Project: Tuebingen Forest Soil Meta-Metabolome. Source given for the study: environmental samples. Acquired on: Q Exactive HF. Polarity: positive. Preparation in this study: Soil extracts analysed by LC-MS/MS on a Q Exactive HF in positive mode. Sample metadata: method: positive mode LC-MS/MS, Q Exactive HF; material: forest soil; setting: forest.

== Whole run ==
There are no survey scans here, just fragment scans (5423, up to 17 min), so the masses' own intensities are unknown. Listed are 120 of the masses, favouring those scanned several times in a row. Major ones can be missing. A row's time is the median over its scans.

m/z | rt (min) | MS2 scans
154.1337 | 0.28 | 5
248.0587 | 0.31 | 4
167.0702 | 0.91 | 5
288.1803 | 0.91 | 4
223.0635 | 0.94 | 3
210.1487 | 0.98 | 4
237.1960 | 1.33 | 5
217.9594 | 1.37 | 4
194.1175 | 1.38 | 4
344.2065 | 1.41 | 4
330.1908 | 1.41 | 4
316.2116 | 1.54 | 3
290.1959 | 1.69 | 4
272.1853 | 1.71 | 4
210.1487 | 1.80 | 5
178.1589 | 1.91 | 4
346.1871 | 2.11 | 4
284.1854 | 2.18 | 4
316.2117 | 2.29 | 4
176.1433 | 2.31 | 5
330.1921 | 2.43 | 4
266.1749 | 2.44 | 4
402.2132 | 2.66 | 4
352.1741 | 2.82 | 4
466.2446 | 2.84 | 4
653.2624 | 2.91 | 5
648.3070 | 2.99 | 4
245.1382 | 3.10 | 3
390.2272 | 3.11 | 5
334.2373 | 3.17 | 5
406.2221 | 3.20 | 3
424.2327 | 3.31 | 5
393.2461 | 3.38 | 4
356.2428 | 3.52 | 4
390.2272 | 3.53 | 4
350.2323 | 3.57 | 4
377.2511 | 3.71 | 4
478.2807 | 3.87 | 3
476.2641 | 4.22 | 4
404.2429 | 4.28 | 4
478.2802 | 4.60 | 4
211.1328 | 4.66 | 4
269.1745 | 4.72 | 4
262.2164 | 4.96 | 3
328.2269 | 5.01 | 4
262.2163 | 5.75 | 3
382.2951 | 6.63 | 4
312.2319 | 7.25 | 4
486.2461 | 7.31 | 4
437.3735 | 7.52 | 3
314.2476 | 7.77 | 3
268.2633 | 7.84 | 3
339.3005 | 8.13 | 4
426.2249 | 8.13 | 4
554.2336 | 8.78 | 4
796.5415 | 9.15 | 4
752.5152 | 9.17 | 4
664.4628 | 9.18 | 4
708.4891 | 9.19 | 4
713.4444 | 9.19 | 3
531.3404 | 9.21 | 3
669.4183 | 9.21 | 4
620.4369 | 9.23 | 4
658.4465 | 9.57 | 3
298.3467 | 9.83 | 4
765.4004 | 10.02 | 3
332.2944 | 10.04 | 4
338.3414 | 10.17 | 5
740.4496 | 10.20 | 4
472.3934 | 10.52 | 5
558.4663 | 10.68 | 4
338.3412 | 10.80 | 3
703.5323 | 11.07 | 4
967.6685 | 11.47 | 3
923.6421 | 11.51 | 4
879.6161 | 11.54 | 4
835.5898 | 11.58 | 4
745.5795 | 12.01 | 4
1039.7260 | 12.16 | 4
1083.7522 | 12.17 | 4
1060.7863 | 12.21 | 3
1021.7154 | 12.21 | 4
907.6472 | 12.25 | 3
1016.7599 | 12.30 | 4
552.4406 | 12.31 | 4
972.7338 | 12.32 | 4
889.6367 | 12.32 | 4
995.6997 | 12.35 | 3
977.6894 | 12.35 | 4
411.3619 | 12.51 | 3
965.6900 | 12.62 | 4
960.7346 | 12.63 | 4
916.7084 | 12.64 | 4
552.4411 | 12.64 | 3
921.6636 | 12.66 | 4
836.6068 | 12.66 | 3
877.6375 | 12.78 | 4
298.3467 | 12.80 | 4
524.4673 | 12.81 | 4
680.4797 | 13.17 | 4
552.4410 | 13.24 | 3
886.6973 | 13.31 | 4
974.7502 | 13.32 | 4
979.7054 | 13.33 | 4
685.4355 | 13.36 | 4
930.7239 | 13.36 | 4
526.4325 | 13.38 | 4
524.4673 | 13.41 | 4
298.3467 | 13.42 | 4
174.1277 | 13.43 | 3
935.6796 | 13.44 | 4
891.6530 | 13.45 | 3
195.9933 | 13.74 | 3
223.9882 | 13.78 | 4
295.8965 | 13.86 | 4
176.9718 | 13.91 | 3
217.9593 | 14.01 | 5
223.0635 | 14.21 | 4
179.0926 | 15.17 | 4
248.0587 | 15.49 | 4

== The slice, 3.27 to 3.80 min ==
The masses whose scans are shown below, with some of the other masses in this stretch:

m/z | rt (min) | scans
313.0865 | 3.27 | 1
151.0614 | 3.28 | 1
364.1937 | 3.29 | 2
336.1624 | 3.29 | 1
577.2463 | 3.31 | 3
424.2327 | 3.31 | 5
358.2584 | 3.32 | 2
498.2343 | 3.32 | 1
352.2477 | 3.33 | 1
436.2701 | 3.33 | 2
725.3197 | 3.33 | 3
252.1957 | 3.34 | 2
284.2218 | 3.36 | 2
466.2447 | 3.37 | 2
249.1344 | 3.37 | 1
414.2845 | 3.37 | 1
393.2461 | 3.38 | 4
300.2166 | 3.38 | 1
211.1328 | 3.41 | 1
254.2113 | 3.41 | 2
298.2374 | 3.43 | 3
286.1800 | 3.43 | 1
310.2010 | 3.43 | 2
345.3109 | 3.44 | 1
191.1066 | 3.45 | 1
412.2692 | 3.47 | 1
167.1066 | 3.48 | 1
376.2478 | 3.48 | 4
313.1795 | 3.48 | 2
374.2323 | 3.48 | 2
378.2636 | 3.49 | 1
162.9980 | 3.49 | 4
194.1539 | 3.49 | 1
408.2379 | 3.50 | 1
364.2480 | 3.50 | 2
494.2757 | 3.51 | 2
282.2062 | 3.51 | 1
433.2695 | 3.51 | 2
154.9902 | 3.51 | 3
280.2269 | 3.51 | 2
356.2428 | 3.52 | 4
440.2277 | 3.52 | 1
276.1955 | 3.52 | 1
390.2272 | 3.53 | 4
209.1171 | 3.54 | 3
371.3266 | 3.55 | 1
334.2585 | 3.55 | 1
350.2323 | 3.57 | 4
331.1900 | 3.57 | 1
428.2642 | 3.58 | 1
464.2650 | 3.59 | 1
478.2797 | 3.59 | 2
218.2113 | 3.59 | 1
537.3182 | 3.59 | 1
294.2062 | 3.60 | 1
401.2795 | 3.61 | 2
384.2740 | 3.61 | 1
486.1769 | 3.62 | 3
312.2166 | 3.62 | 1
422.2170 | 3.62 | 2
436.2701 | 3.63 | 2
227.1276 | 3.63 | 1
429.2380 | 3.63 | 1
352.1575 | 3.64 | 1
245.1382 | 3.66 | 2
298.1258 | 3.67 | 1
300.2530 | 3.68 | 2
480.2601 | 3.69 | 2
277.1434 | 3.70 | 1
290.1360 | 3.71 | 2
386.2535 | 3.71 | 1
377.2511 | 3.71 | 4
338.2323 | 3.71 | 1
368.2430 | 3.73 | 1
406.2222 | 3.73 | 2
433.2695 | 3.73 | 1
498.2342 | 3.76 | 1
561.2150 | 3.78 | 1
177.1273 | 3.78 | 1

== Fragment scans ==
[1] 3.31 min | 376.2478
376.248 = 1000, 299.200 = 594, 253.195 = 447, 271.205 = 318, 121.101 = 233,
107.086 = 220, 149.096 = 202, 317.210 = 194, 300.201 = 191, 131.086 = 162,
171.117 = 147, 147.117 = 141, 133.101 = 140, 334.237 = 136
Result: The ion is C22H34NO4+. Confidence 1.00. Class: Prenol lipids.
Fragment ions:
  376.248 C22H34NO4+ precursor
  334.237 C20H32NO3+ (C2H2O lost)
  299.200 C20H27O2+ (C2H7NO2 lost)
  271.205 C19H27O+
  253.195 C19H25+
  149.096 C10H13O+
  107.086 C8H11+

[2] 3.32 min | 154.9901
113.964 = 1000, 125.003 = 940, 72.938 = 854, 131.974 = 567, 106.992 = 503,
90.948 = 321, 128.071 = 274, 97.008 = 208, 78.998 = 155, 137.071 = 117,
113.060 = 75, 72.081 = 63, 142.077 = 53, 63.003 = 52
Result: Likely iron adduct ion: FeC4H7N2O+. Confidence 0.90.

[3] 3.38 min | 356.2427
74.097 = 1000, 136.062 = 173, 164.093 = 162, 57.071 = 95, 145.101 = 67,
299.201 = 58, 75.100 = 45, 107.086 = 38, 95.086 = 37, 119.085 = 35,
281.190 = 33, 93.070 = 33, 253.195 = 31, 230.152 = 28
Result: The ion is C19H34NO5+. A better scan would help confirm this. Confidence 0.94.
Fragment ions:
  57.071 C4H9+

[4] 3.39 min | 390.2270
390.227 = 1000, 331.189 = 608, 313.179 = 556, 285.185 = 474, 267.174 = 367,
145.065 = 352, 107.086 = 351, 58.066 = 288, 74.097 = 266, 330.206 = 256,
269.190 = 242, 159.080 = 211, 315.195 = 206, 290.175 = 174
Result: Tentative composition C22H32NO5+. Confidence 0.67.
Fragment ions:
  390.227 C22H32NO5+ precursor
  330.206 C20H28NO3+ (C2H4O2 lost)
  315.195 C20H27O3+ (C2H5NO2 lost)
  313.179 C20H25O3+ (C2H7NO2 lost)
  290.175 C17H24NO3+
  285.185 C19H25O2+
  269.190 C19H25O+
  267.174 C19H23O+
  159.080 C11H11O+
  145.065 C10H9O+
  107.086 C8H11+
  74.097 C4H12N+
  58.066 C3H8N+

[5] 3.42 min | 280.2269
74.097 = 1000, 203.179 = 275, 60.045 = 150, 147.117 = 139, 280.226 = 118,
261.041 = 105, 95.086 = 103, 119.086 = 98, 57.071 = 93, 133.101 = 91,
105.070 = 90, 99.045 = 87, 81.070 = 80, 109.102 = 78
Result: Tentative composition C17H30NO2+. A better scan would help confirm this. Confidence 0.90.
Fragment ions:
  280.226 C17H30NO2+ precursor
  203.179 C15H23+ (C2H7NO2 lost)
  119.086 C9H11+
  109.102 C8H13+
  105.070 C8H9+
  99.045 C5H7O2+
  95.086 C7H11+
  81.070 C6H9+
  74.097 C4H12N+
  60.045 C2H6NO+
  57.071 C4H9+
Ranked candidates for C17H26O2 [M+NH4]+:
  16% caryophyllenyl acetate, C=C1CCC(OC(C)=O)C(C)=CCC2C1CC2(C)C
  84% something else

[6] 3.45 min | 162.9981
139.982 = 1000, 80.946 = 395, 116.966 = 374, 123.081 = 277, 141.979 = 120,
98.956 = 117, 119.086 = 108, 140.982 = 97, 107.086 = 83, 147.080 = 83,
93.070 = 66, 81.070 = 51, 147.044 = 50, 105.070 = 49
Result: Reads as inorganic or metal-containing ion. Confidence 0.80.

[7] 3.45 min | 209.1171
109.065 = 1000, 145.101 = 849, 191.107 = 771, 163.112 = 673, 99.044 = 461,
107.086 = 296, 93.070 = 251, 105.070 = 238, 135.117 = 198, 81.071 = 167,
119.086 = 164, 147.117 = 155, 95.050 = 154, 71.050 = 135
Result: The ion is C12H17O3+. Confidence 1.00.
Fragment ions:
  191.107 C12H15O2+ (H2O lost)
  163.112 C11H15O+ (CH2O2 lost)
  119.086 C9H11+ (C3H6O3 lost)
  109.065 C7H9O+
  107.086 C8H11+
  105.070 C8H9+
  99.044 C5H7O2+
  95.050 C6H7O+
  93.070 C7H9+
  81.071 C6H9+
  71.050 C4H7O+

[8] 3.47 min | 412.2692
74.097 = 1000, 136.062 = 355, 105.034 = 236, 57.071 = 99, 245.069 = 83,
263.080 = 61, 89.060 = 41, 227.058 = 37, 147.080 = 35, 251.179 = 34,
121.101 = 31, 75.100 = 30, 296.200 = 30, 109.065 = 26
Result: Tentative composition C22H38NO6+. Another ion of the same compound would help confirm this. Confidence 0.88.
Fragment ions:
  105.034 C7H5O+
  74.097 C4H12N+
  57.071 C4H9+

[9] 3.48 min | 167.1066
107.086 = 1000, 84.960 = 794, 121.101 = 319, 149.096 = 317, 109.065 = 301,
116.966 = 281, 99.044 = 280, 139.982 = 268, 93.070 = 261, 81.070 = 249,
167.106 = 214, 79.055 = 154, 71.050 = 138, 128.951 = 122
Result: The ion is C10H15O2+. Confidence 1.00.
Fragment ions:
  167.106 C10H15O2+ precursor
  149.096 C10H13O+ (H2O lost)
  109.065 C7H9O+ (C3H6O lost)
  107.086 C8H11+ (C2H4O2 lost)
  99.044 C5H7O2+ (C5H8 lost)
  93.070 C7H9+ (C3H6O2 lost)
  81.070 C6H9+ (C4H6O2 lost)
  79.055 C6H7+ (C4H8O2 lost)
  71.050 C4H7O+ (C6H8O lost)

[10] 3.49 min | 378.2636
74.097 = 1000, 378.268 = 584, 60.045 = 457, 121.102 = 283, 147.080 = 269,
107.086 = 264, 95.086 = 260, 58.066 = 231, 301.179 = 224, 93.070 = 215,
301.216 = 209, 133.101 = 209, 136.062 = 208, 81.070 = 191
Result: Low-mass fragments fit 107.086 C8H11+, 95.086 C7H11+, 93.070 C7H9+, 81.070 C6H9+.

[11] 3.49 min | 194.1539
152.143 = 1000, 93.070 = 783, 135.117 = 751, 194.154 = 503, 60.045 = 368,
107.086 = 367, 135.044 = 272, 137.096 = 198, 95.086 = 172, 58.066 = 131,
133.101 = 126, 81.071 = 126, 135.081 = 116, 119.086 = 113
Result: Ion C12H20NO+, likely [M+H]+ of C12H19NO; structure open. Confidence 0.78.
Fragment ions:
  194.154 C12H20NO+ precursor
  152.143 C10H18N+ (C2H2O lost)
  137.096 C9H13O+ (C3H7N lost)
  135.081 C9H11O+ (C3H9N lost)
  119.086 C9H11+ (C3H9NO lost)
  107.086 C8H11+ (C4H9NO lost)
  95.086 C7H11+ (C5H9NO lost)
  93.070 C7H9+
  81.071 C6H9+
  60.045 C2H6NO+
  58.066 C3H8N+

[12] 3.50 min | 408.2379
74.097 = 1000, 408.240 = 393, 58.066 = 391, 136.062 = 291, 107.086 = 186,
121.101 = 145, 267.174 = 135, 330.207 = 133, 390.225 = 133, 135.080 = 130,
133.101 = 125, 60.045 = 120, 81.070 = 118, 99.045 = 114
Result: Tentative composition C22H34NO6+. Confidence 0.79.
Fragment ions:
  408.240 C22H34NO6+ precursor
  330.207 C20H28NO3+ (C2H6O3 lost)
  135.080 C9H11O+
  107.086 C8H11+
  99.045 C5H7O2+
  81.070 C6H9+
  74.097 C4H12N+
  60.045 C2H6NO+
  58.066 C3H8N+

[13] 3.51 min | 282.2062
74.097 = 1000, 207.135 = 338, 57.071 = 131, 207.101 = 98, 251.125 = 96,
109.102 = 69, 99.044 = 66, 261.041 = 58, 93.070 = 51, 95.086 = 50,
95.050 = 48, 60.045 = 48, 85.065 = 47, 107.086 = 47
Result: The ion is C16H28NO3+. Confidence 0.99.
Fragment ions:
  109.102 C8H13+
  107.086 C8H11+
  99.044 C5H7O2+
  95.086 C7H11+
  95.050 C6H7O+
  93.070 C7H9+
  85.065 C5H9O+
  57.071 C4H9+

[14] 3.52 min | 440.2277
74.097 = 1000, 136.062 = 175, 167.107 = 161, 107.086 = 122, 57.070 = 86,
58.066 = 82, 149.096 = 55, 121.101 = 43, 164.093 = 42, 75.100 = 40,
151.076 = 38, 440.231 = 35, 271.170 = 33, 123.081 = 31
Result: Low-mass fragments fit 167.107 C10H15O2+, 149.096 C10H13O+, 107.086 C8H11+, 74.097 C4H12N+.

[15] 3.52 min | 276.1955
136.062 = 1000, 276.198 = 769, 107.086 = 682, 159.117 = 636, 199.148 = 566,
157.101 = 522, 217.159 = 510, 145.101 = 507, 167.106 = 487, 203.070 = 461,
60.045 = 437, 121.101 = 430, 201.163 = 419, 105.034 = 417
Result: Tentative composition C17H26NO2+. Confidence 0.61.
Fragment ions:
  276.198 C17H26NO2+ precursor
  217.159 C15H21O+ (C2H5NO lost)
  201.163 C15H21+ (C2H5NO2 lost)
  199.148 C15H19+ (C2H7NO2 lost)
  167.106 C10H15O2+
  107.086 C8H11+
  105.034 C7H5O+
  60.045 C2H6NO+

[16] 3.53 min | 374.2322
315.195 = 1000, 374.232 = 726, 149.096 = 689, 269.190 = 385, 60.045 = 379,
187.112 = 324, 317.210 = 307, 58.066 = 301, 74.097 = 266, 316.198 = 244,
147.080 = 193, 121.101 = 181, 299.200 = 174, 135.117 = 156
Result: The ion is C22H32NO4+. Confidence 0.92.
Fragment ions:
  374.232 C22H32NO4+ precursor
  315.195 C20H27O3+ (C2H5NO lost)
  299.200 C20H27O2+ (C2H5NO2 lost)
  269.190 C19H25O+
  187.112 C13H15O+
  149.096 C10H13O+
  147.080 C10H11O+
  74.097 C4H12N+
  60.045 C2H6NO+
  58.066 C3H8N+

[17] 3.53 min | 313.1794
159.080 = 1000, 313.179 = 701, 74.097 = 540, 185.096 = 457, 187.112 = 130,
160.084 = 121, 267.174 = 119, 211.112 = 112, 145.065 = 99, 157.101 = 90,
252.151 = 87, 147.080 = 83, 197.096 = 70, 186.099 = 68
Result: The ion is C20H25O3+. Possibly formed in the source. Confidence 1.00.
Fragment ions:
  313.179 C20H25O3+ precursor
  267.174 C19H23O+ (CH2O2 lost)
  211.112 C15H15O+
  197.096 C14H13O+
  187.112 C13H15O+
  185.096 C13H13O+
  159.080 C11H11O+
  147.080 C10H11O+
  145.065 C10H9O+

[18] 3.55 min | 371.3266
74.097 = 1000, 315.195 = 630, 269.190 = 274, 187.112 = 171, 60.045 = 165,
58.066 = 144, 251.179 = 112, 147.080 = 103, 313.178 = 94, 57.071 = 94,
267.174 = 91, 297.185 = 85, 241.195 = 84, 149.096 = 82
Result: Low-mass fragments fit 149.096 C10H13O+, 74.097 C4H12N+.

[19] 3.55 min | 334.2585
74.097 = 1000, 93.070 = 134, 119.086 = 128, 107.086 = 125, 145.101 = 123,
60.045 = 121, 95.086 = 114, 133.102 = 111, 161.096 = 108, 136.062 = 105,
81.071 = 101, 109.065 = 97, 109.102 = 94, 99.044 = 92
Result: Tentative composition C17H36NO5+. The call may need more than this one scan. Confidence 0.63.
Fragment ions:
  161.096 C11H13O+
  119.086 C9H11+
  109.102 C8H13+
  109.065 C7H9O+
  107.086 C8H11+
  99.044 C5H7O2+
  95.086 C7H11+
  93.070 C7H9+
  81.071 C6H9+

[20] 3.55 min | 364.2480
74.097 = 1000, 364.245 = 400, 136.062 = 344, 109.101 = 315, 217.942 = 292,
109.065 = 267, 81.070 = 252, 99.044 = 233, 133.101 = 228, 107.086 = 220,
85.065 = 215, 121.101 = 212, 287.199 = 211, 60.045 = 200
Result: The ion is C21H34NO4+. Confidence 1.00.
Fragment ions:
  364.245 C21H34NO4+ precursor
  109.101 C8H13+
  109.065 C7H9O+
  107.086 C8H11+
  99.044 C5H7O2+
  85.065 C5H9O+
  81.070 C6H9+

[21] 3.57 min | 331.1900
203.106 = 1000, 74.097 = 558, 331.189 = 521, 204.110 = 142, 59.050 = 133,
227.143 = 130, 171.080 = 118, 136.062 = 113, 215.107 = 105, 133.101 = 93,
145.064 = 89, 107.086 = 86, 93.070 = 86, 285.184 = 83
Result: [M+H]+ of C20H26O4, probably 15-Hydroxy-7-oxodehydroabietic acid, CC(C)(O)c1ccc2c(c1)C(=O)CC1C(C)(C(=O)O)CCCC21C. Confidence 0.75.
Fragment ions:
  331.189 C20H27O4+ precursor
  227.143 C16H19O+
  215.107 C14H15O2+
  203.106 C13H15O2+
  171.080 C12H11O+
  145.064 C10H9O+
  107.086 C8H11+
  93.070 C7H9+
  59.050 C3H7O+
Ranked candidates for C20H26O4 [M+H]+:
  75% 15-Hydroxy-7-oxodehydroabietic acid, CC(C)(O)c1ccc2c(c1)C(=O)CC1C(C)(C(=O)O)CCCC21C
  25% something else

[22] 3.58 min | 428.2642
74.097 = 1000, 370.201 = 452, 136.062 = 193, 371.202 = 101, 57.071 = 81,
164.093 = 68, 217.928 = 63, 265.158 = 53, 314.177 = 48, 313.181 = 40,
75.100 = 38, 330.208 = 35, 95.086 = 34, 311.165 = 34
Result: Tentative composition C22H38NO7+. Another ion of the same compound would help confirm this. Confidence 0.80.
Fragment ions:
  313.181 C20H25O3+
  265.158 C19H21O+
  164.093 C6H14NO4+
  74.097 C4H12N+
  57.071 C4H9+

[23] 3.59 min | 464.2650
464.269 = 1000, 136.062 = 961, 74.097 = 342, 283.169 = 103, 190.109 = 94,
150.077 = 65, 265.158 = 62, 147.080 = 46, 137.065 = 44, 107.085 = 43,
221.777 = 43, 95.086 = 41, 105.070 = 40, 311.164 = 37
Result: Formula candidates: C26H34N5O3+, score 0.39. Low-mass fragments fit 150.077 C6H8N5+, 74.097 C4H12N+.

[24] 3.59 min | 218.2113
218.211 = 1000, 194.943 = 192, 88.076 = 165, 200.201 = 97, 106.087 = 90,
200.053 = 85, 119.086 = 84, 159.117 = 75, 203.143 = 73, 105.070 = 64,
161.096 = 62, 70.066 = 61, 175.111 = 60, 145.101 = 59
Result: Tentative composition C12H28NO2+.

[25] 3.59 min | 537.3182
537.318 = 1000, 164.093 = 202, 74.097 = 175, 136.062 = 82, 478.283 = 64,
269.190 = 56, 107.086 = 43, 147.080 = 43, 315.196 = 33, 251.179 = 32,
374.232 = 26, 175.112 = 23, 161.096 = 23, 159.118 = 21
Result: Formula candidates: C29H41N6O4+, score 0.14. Low-mass fragments fit 164.093 C7H10N5+, 107.086 C8H11+, 74.097 C4H12N+.

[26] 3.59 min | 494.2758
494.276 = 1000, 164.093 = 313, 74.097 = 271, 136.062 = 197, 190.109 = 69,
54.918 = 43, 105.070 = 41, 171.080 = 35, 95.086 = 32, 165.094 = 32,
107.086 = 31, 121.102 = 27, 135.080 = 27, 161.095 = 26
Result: Formula candidates: C27H36N5O4+, score 0.12. Low-mass fragments fit 164.093 C7H10N5+, 135.080 C9H11O+, 107.086 C8H11+, 105.070 C8H9+, 95.086 C7H11+, 74.097 C4H12N+.

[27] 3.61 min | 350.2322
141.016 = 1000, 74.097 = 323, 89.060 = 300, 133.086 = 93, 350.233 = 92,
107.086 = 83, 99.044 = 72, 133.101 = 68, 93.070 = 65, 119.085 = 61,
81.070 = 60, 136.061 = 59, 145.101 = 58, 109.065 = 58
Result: The ion is C20H32NO4+. Much of the strong signal is not assigned to this ion.

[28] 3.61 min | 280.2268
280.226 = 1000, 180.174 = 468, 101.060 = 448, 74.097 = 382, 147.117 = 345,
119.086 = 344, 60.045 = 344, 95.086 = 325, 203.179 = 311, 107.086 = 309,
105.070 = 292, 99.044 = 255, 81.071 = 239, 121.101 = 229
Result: The ion is C17H30NO2+. Confidence 0.91.
Fragment ions:
  280.226 C17H30NO2+ precursor
  203.179 C15H23+ (C2H7NO2 lost)
  180.174 C12H22N+
  119.086 C9H11+
  107.086 C8H11+
  105.070 C8H9+
  101.060 C5H9O2+
  99.044 C5H7O2+
  95.086 C7H11+
  81.071 C6H9+
  74.097 C4H12N+
  60.045 C2H6NO+
Ranked candidates for C17H26O2 [M+NH4]+:
  20% caryophyllenyl acetate, C=C1CCC(OC(C)=O)C(C)=CCC2C1CC2(C)C
  80% something else

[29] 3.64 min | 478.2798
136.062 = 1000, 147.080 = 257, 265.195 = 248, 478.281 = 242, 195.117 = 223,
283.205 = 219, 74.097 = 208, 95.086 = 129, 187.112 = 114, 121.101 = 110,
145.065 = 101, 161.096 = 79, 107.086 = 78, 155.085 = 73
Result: Tentative composition C26H40NO7+. Another ion of the same compound would help confirm this. Confidence 0.60.
Fragment ions:
  478.281 C26H40NO7+ precursor
  283.205 C20H27O+
  265.195 C20H25+
  195.117 C15H15+
  187.112 C13H15O+
  161.096 C11H13O+
  155.085 C12H11+
  147.080 C10H11O+
  145.065 C10H9O+
  107.086 C8H11+
  95.086 C7H11+
  74.097 C4H12N+

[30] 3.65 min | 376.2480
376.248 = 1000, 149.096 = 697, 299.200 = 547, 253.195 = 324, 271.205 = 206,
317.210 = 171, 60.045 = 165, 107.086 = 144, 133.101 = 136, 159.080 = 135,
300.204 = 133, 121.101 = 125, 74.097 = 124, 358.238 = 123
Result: The ion is C22H34NO4+. Confidence 0.99. Class: Prenol lipids.
Fragment ions:
  376.248 C22H34NO4+ precursor
  358.238 C22H32NO3+ (H2O lost)
  299.200 C20H27O2+ (C2H7NO2 lost)
  271.205 C19H27O+
  253.195 C19H25+
  159.080 C11H11O+
  149.096 C10H13O+
  107.086 C8H11+
  74.097 C4H12N+
  60.045 C2H6NO+

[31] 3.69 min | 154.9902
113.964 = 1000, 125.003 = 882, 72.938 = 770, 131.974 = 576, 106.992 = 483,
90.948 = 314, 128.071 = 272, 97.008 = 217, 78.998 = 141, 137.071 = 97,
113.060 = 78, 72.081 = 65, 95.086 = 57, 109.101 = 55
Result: Likely iron adduct ion: FeC4H7N2O+. Confidence 0.90.

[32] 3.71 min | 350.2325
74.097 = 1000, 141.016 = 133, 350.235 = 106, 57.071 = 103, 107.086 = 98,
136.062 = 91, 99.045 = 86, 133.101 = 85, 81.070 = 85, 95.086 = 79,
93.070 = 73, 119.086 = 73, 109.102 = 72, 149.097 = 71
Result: The ion is C20H32NO4+. Confidence 1.00.
Fragment ions:
  350.235 C20H32NO4+ precursor
  149.097 C10H13O+
  119.086 C9H11+
  109.102 C8H13+
  107.086 C8H11+
  99.045 C5H7O2+
  95.086 C7H11+
  93.070 C7H9+
  81.070 C6H9+
  57.071 C4H9+

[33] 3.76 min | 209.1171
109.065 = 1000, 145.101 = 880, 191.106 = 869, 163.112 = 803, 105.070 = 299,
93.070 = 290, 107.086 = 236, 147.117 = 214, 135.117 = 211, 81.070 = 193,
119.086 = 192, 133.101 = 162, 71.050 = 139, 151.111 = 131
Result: Ion C12H17O3+, likely [M+H]+ of C12H16O3; structure open. Confidence 0.72.
Fragment ions:
  191.106 C12H15O2+ (H2O lost)
  163.112 C11H15O+ (CH2O2 lost)
  151.111 C10H15O+ (C2H2O2 lost)
  119.086 C9H11+ (C3H6O3 lost)
  109.065 C7H9O+
  107.086 C8H11+
  105.070 C8H9+
  93.070 C7H9+
  81.070 C6H9+
  71.050 C4H7O+

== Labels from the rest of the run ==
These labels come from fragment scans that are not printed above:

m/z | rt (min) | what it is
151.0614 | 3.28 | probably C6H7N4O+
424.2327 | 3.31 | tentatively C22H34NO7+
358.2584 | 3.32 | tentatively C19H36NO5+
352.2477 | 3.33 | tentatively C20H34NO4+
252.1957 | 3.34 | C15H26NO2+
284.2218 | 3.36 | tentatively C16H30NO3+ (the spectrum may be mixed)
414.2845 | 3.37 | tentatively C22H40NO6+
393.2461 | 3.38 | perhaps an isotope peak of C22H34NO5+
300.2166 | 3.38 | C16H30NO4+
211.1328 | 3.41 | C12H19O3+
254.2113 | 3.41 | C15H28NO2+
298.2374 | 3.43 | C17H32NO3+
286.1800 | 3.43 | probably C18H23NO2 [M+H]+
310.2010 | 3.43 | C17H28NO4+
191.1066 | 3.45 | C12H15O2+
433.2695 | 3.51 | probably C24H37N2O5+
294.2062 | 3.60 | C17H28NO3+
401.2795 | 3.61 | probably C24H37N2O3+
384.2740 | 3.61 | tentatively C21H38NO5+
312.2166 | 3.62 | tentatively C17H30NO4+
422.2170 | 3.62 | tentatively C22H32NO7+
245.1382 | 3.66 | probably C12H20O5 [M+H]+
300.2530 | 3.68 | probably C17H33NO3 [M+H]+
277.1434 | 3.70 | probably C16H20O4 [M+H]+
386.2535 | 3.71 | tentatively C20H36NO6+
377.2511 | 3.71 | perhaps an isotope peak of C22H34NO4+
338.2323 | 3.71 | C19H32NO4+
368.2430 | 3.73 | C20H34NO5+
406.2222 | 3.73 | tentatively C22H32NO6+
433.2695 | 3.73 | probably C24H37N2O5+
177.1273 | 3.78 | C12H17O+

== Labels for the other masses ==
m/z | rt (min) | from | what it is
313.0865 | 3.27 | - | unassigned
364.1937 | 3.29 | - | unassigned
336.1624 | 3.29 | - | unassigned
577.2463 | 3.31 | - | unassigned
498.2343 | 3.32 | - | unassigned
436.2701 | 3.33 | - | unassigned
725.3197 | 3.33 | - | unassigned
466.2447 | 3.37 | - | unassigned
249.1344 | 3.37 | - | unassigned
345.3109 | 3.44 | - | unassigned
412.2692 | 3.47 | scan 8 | tentatively C22H38NO6+
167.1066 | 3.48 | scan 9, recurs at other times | C10H15O2+ (perhaps background, or a peak's tail)
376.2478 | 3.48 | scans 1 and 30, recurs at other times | C22H34NO4+ (perhaps background, or a peak's tail)
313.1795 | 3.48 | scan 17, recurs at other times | C20H25O3+ (perhaps background, or a peak's tail)
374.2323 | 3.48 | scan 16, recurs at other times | C22H32NO4+ (perhaps background, or a peak's tail)
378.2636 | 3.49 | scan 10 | unassigned
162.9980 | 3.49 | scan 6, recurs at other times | probably an inorganic or metal-containing ion (perhaps background, or a peak's tail)
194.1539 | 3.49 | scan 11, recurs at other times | probably C12H19NO [M+H]+ (perhaps background, or a peak's tail)
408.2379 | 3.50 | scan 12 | tentatively C22H34NO6+
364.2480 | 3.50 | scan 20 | C21H34NO4+
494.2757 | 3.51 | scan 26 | unassigned
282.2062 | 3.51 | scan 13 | C16H28NO3+
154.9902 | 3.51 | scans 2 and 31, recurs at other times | probably an iron adduct ion (perhaps background, or a peak's tail)
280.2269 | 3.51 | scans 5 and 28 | tentatively C17H30NO2+
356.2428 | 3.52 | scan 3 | probably C19H34NO5+
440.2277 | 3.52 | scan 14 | unassigned
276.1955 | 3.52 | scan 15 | tentatively C17H26NO2+
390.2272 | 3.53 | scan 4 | tentatively C22H32NO5+
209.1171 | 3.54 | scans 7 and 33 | probably C12H16O3 [M+H]+
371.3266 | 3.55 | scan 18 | unassigned
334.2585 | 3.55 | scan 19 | tentatively C17H36NO5+
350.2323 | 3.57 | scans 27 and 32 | probably C20H32NO4+ (the spectrum may be mixed)
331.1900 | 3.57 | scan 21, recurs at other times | likely 15-Hydroxy-7-oxodehydroabietic acid, C20H26O4 [M+H]+ (perhaps background, or a peak's tail)
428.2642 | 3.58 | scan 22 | tentatively C22H38NO7+
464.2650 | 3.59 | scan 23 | unassigned
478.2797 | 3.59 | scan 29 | tentatively C26H40NO7+
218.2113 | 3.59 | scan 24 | tentatively C12H28NO2+
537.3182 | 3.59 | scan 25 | unassigned
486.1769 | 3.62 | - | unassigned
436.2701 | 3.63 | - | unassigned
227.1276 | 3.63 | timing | probably [M+H-H2O]+ of the molecule that gives 245.1382 (C12H20O5)
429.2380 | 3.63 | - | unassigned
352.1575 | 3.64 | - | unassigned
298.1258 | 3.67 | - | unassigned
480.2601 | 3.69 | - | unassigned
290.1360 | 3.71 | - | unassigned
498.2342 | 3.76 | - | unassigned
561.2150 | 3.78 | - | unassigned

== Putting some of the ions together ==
- At 3.66 min, 2 masses probably come from one molecule, C12H20O5: 245.1382 [M+H]+ and 227.1276 [M+H-H2O]+.